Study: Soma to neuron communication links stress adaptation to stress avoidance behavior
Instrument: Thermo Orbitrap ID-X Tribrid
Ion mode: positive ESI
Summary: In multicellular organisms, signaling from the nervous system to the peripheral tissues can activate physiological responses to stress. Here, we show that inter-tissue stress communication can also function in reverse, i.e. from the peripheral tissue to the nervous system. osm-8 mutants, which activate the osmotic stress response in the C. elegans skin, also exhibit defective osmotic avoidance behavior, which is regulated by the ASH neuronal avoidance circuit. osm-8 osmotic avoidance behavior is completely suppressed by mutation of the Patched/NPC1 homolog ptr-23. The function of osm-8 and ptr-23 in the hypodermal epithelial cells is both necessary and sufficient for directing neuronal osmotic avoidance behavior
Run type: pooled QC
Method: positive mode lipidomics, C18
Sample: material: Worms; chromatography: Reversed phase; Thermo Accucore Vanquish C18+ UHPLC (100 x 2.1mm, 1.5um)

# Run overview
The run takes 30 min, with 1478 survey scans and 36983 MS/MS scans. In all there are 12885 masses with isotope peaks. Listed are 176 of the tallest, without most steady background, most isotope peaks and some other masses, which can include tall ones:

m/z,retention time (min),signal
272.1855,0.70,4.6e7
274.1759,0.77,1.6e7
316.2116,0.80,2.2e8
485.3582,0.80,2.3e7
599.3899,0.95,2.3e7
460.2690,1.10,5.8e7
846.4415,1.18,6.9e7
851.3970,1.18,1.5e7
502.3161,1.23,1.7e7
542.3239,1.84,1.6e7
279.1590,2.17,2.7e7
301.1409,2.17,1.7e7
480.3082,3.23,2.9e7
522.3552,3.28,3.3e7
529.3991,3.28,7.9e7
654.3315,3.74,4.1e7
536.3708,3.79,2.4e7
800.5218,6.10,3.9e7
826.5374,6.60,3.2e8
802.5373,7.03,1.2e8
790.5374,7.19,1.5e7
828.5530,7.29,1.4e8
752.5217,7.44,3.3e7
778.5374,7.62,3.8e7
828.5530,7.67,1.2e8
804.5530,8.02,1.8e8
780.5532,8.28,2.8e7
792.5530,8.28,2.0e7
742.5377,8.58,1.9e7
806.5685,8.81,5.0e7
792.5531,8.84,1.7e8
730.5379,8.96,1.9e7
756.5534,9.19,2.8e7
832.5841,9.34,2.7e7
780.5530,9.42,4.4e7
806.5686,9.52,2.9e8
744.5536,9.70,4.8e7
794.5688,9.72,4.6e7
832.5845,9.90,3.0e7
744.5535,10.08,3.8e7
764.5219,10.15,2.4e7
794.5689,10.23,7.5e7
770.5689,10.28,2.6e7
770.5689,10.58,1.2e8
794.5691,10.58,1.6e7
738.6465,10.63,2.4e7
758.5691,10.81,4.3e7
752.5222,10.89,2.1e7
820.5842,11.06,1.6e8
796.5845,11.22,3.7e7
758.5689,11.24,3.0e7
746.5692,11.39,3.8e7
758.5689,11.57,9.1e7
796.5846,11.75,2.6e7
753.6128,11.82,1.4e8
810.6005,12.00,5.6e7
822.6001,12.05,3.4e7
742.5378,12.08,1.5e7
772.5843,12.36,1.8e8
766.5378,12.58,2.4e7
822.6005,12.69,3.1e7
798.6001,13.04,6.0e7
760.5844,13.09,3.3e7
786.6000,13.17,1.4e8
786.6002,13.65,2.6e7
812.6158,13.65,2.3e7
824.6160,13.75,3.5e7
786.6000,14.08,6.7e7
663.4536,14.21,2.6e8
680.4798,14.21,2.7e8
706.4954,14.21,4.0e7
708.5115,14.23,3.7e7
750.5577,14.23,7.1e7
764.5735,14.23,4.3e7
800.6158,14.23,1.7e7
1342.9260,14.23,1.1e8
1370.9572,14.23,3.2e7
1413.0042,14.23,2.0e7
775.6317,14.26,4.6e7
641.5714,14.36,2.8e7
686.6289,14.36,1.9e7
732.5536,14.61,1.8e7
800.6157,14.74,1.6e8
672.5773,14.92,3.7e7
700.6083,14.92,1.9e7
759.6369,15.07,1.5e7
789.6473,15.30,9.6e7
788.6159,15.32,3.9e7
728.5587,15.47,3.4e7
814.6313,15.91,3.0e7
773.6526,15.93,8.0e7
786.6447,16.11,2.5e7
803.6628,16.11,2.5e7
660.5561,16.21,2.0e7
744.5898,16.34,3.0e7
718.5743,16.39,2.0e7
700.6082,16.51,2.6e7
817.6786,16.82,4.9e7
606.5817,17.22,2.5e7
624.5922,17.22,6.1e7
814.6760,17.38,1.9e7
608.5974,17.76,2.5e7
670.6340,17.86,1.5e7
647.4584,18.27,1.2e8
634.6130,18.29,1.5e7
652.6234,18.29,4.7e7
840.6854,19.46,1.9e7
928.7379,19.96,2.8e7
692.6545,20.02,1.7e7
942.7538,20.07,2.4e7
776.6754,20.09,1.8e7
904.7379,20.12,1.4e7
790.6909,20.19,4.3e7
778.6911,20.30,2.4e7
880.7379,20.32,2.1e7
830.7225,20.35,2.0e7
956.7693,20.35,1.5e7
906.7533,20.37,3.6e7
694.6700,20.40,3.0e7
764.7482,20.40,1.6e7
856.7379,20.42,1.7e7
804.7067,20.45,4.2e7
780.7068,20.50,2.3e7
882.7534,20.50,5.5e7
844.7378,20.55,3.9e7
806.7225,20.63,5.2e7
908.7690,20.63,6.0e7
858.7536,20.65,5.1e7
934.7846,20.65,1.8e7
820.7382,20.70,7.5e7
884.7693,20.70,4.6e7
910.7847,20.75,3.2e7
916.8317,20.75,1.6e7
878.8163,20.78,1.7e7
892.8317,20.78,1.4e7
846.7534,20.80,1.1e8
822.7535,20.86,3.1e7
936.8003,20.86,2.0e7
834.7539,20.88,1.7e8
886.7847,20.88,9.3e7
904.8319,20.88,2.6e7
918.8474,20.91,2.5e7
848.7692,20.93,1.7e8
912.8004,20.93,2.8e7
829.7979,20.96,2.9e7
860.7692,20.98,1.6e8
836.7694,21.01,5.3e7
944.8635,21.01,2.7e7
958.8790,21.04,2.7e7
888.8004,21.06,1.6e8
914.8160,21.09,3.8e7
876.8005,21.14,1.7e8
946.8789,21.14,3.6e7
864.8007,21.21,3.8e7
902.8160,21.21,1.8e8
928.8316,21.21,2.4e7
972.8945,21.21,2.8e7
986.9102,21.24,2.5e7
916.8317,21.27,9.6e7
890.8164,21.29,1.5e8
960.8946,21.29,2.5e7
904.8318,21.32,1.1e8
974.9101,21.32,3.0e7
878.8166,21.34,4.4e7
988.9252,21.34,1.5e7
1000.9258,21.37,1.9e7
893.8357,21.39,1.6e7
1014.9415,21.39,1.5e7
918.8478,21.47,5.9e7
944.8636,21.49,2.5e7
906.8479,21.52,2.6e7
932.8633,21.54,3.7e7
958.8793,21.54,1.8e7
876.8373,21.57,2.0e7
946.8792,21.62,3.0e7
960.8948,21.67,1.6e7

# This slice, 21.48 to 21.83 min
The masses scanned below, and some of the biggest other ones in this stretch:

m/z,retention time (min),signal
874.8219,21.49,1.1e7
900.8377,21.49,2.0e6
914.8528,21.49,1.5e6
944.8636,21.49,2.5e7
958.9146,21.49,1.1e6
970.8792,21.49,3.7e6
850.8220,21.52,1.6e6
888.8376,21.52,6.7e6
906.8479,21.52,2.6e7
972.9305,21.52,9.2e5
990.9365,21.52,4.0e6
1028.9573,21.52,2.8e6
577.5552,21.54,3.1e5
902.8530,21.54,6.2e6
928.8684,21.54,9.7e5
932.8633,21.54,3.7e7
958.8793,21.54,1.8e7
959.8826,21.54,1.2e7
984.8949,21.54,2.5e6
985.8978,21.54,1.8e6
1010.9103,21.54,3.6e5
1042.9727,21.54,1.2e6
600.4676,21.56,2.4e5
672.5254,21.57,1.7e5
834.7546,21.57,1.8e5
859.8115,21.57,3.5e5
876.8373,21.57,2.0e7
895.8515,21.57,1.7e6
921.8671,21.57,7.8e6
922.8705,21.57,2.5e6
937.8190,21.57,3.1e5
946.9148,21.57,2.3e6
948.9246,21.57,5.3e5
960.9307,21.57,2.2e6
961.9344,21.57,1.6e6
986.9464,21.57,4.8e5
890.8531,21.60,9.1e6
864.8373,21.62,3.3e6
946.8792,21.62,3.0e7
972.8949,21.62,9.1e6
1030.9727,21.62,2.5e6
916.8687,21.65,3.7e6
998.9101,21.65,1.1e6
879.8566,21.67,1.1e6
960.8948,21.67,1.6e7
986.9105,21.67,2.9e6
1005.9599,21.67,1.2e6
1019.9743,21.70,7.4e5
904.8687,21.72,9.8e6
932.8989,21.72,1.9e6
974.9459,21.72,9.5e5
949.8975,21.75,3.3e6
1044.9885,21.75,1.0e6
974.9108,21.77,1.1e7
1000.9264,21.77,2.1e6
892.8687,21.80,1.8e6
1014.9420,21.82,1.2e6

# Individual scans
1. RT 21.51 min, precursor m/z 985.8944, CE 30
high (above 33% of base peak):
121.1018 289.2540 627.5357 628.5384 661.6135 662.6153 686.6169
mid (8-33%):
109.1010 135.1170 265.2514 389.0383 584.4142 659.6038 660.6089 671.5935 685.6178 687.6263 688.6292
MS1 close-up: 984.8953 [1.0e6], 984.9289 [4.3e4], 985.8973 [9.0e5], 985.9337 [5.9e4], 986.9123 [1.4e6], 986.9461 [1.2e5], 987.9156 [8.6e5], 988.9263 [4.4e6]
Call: The ion is C63H118NO6+. What was isolated is the M+1 isotope of that ion.

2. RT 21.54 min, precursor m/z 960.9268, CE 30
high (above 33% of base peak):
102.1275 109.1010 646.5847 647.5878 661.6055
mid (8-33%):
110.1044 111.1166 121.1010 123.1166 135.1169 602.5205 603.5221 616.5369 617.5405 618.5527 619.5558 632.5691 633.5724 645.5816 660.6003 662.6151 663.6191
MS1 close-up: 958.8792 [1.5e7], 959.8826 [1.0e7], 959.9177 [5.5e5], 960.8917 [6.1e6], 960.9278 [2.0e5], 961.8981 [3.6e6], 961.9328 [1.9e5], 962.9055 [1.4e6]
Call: Small ions: 135.1169 C10H15+, 123.1166 C9H15+, 121.1010 C9H13+, 109.1010 C8H13+, 102.1275 C6H16N+. Formula: undetermined. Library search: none. The spectrum may be mixed.

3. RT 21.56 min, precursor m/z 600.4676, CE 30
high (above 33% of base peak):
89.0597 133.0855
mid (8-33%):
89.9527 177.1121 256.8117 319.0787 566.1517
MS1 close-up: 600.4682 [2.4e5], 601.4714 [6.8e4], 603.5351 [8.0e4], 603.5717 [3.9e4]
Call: [M+NH4]+ of C30H62O10; probably Polidocanol, CCCCCCCCCCCCOCCOCCOCCOCCOCCOCCOCCOCCOCCO or a near isomer. Estimated probability 0.85.

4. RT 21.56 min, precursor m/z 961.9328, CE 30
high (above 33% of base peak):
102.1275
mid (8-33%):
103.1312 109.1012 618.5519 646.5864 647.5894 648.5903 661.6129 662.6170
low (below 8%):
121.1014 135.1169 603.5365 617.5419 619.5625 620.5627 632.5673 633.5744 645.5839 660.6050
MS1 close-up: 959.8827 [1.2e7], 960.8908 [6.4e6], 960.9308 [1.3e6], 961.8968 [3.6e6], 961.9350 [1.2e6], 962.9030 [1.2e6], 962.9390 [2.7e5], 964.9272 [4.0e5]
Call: Small ions: 109.1012 C8H13+, 102.1275 C6H16N+. Formula: undetermined. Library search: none. The spectrum may be mixed.

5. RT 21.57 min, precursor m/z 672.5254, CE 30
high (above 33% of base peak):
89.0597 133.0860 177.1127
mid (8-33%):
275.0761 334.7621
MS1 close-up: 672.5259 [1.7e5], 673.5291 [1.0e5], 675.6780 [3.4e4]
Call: Ion C34H74NO11+, likely [M+NH4]+ of C34H70O11; structure open. Estimated probability 0.72.
Ranked candidates for C34H70O11 [M+NH4]+: CCCCCCCCCCCCCCOCCOCCOCCOCCOCCOCCOCCOCCOCCOCCO: 0.18; CCCCCCCOCCOCCOCCOCCOCCOCCOCCOCCOCCOCCOCCCCCCC: 0.04; CCCCCCCCOCCOCCOCCOCCOCCOCCOCCOCCOCCOCCOCCCCCC: 0.04; not listed: 0.74

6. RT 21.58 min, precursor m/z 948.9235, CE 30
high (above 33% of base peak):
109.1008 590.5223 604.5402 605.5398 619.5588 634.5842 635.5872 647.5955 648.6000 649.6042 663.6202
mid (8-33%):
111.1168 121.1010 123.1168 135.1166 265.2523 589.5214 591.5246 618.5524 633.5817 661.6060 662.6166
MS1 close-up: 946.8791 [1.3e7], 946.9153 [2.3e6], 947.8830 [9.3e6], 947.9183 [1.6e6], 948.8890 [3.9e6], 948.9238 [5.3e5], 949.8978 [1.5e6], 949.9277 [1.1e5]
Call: Small ions: 135.1166 C10H15+, 123.1168 C9H15+, 121.1010 C9H13+, 111.1168 C8H15+, 109.1008 C8H13+. Formula: undetermined. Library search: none. The spectrum may be mixed.

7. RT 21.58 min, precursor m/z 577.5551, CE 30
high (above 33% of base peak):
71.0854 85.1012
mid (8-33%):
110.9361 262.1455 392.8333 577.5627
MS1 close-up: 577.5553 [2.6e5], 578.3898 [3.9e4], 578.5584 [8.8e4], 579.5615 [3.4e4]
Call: Tentative composition C38H73O3+. A better scan would help confirm this. Estimated probability 0.88.
Ranked candidates for C38H74O4 [M+H-H2O]+: Glycol distearate, CCCCCCCCCCCCCCCCCC(=O)OCCOC(=O)CCCCCCCCCCCCCCCCC: 0.20; not listed: 0.80

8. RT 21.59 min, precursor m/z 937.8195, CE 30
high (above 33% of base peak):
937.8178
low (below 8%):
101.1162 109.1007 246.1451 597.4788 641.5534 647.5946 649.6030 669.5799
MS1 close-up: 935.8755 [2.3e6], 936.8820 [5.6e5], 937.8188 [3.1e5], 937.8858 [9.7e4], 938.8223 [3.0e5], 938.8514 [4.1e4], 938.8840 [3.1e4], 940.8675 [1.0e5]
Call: The ion is C59H110NaO6+. Another ion of the same compound would help confirm this.

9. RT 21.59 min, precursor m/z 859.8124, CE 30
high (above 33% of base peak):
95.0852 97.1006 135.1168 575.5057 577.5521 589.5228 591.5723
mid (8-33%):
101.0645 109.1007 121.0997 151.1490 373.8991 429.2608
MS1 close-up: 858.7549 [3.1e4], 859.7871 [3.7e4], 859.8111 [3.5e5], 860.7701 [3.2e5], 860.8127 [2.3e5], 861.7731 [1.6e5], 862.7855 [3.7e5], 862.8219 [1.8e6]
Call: Tentative composition C56H107O5+. A better scan would help confirm this.

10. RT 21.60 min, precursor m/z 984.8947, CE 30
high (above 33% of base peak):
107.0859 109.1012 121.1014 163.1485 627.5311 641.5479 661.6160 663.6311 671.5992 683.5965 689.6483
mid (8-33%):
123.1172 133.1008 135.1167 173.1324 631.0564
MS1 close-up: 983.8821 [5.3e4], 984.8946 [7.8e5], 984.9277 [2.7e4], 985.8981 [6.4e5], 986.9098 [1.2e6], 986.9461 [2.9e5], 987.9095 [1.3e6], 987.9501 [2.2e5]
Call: The ion is C63H118NO6+. Estimated probability 0.99. Class: Glycerolipids.

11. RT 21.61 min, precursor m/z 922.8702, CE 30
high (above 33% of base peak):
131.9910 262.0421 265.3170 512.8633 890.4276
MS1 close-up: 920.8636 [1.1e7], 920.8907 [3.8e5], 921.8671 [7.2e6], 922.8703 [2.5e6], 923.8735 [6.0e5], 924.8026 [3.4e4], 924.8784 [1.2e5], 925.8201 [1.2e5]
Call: Tentative composition C58H114NO6+. What was isolated is the M+2 isotope of that ion.

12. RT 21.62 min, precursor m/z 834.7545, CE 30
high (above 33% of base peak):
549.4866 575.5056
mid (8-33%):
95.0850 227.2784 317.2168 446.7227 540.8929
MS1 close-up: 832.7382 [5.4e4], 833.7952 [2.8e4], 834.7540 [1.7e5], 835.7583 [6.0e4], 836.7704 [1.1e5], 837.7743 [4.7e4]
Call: [M+NH4]+ of TG 49:2, C52H96O6 (rule-based lipid annotation).

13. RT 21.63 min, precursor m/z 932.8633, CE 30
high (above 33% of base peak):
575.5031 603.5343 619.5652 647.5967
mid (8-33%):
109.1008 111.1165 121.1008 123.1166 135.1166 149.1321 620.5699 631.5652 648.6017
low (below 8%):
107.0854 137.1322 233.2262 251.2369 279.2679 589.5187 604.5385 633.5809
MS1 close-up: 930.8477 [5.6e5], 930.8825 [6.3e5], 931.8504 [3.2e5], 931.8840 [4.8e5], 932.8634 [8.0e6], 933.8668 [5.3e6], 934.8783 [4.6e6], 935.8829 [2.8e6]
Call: Level 3: TG 56:2 | C59H110O6 | [M+NH4]+.

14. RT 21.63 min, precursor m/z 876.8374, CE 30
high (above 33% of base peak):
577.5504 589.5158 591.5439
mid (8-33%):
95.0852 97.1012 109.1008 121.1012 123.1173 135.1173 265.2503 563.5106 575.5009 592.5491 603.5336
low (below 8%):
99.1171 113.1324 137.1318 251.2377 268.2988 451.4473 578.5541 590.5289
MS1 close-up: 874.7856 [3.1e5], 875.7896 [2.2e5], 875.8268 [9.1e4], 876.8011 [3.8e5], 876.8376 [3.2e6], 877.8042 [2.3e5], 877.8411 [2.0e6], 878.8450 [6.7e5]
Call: Tentative composition C56H110NO5+. Much of the strong signal is not assigned to this ion.

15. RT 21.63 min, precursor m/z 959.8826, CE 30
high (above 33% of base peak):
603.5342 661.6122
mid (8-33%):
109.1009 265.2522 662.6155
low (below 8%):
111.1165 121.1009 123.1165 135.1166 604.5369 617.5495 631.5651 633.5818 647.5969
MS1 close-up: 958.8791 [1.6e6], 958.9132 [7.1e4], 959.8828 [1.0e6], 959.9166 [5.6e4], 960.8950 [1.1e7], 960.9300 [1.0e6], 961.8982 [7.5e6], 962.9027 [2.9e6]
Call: Tentative composition C61H116NO6+.

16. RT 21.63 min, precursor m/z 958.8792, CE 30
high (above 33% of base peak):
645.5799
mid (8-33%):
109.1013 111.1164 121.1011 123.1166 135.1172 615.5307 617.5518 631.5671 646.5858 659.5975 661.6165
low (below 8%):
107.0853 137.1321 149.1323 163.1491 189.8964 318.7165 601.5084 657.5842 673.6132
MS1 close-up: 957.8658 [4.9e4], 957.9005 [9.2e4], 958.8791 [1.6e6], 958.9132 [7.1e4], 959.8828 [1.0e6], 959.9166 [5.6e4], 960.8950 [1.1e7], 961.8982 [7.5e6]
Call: Lipid: TG 58:3 (C61H112O6, [M+NH4]+).

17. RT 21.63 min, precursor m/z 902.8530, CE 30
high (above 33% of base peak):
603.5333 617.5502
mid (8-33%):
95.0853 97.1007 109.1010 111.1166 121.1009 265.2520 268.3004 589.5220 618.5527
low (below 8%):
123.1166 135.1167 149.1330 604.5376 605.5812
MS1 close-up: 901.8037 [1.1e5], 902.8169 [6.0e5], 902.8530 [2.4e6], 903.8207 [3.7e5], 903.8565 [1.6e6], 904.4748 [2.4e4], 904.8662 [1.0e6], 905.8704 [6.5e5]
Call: Tentative composition C58H112NO5+.

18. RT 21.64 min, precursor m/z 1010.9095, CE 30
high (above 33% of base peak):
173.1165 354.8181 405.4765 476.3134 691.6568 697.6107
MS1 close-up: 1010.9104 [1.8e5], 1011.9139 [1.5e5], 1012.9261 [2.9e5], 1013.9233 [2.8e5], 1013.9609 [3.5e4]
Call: Tentative composition C65H120NO6+.

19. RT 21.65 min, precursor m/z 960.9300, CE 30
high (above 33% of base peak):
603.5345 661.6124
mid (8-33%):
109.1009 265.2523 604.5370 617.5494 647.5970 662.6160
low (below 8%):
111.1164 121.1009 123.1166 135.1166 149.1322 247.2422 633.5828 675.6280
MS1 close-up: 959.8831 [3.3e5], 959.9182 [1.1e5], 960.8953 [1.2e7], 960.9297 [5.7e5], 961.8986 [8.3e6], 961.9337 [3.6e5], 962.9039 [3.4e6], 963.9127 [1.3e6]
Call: Small ions: 135.1166 C10H15+, 123.1166 C9H15+, 121.1009 C9H13+, 111.1164 C8H15+, 109.1009 C8H13+. Formula: undetermined. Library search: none. The spectrum may be mixed.

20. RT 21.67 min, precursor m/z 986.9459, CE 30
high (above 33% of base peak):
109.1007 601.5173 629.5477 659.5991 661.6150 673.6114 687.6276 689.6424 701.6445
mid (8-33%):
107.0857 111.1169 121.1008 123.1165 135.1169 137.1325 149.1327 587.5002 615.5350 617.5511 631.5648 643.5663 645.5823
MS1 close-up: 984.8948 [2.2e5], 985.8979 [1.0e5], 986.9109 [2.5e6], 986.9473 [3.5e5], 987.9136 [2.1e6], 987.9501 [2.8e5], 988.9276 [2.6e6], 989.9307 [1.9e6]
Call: Tentative composition C64H124NO5+. Another ion of the same compound would help confirm this. Estimated probability 0.65. The spectrum may be mixed.

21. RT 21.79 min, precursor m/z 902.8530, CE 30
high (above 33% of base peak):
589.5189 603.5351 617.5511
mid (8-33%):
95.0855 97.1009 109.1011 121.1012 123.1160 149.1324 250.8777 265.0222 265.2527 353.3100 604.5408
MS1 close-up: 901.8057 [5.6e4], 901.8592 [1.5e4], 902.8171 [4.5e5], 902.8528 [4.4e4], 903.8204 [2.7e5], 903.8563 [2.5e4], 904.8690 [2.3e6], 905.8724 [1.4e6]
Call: Tentative composition C58H112NO5+. The spectrum may be mixed.

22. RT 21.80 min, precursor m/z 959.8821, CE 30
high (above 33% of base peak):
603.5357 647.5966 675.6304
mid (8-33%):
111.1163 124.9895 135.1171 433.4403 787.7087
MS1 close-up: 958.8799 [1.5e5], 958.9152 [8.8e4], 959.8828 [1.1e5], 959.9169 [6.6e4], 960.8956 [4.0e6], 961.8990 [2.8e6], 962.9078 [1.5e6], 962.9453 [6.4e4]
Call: Tentative composition C61H116NO6+. What was isolated is the M+1 isotope of that ion.

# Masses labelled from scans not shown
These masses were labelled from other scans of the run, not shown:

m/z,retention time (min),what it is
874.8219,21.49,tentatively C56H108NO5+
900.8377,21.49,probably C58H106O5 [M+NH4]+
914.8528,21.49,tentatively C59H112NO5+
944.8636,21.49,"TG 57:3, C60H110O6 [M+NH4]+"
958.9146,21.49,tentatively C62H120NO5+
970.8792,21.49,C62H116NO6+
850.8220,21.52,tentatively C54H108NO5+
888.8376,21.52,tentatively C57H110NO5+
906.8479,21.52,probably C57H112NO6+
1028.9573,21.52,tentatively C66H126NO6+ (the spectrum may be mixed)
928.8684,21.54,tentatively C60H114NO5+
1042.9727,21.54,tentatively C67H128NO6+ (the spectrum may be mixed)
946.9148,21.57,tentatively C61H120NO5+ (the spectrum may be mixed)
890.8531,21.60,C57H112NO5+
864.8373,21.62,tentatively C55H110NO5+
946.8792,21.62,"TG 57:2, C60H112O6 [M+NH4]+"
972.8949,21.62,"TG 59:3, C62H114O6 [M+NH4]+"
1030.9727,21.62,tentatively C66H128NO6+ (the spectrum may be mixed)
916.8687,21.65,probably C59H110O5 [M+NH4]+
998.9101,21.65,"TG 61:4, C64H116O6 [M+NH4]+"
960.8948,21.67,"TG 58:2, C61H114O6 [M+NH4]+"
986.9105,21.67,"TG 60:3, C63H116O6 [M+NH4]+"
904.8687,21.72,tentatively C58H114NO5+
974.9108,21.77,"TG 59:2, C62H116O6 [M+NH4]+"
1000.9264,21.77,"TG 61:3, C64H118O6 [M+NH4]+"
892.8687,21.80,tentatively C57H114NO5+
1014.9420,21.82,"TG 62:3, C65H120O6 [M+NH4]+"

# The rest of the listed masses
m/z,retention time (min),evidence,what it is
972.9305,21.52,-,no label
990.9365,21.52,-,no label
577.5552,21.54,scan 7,tentatively C38H73O3+
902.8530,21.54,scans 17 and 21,tentatively C58H112NO5+
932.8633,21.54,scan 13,"TG 56:2, C59H110O6 [M+NH4]+"
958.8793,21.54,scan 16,"TG 58:3, C61H112O6 [M+NH4]+"
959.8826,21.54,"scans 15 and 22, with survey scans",probably an isotope peak of 958.8793
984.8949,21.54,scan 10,C63H118NO6+
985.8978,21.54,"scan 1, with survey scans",probably an isotope peak of 984.8949
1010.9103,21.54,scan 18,tentatively C65H120NO6+
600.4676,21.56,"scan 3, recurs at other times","likely Polidocanol or an isomer, C30H62O10 [M+NH4]+, usually a lab contaminant (perhaps background, or a peak's tail)"
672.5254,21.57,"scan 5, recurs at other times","probably C34H70O11 [M+NH4]+ (perhaps background, or a peak's tail)"
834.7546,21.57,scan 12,"TG 49:2, C52H96O6 [M+NH4]+"
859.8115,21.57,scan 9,tentatively C56H107O5+
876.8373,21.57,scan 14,tentatively C56H110NO5+ (the spectrum may be mixed)
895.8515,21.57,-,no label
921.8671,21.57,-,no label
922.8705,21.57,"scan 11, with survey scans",probably an isotope peak of 921.8671
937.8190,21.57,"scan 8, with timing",probably [M+Na]+ of the molecule that gives 932.8633 (TG 56:2)
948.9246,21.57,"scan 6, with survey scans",probably an isotope peak of 946.9148
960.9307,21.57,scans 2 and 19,no label
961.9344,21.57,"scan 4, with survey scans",probably an isotope peak of 960.9307
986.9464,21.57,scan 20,tentatively C64H124NO5+ (the spectrum may be mixed)
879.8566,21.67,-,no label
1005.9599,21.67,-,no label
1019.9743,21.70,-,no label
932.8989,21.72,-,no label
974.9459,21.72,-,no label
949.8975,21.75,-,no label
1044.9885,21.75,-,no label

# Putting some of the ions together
- At 21.54 min, 2 masses probably come from one molecule, TG 56:2 (C59H110O6): 932.8633 [M+NH4]+ and 937.8190 [M+Na]+.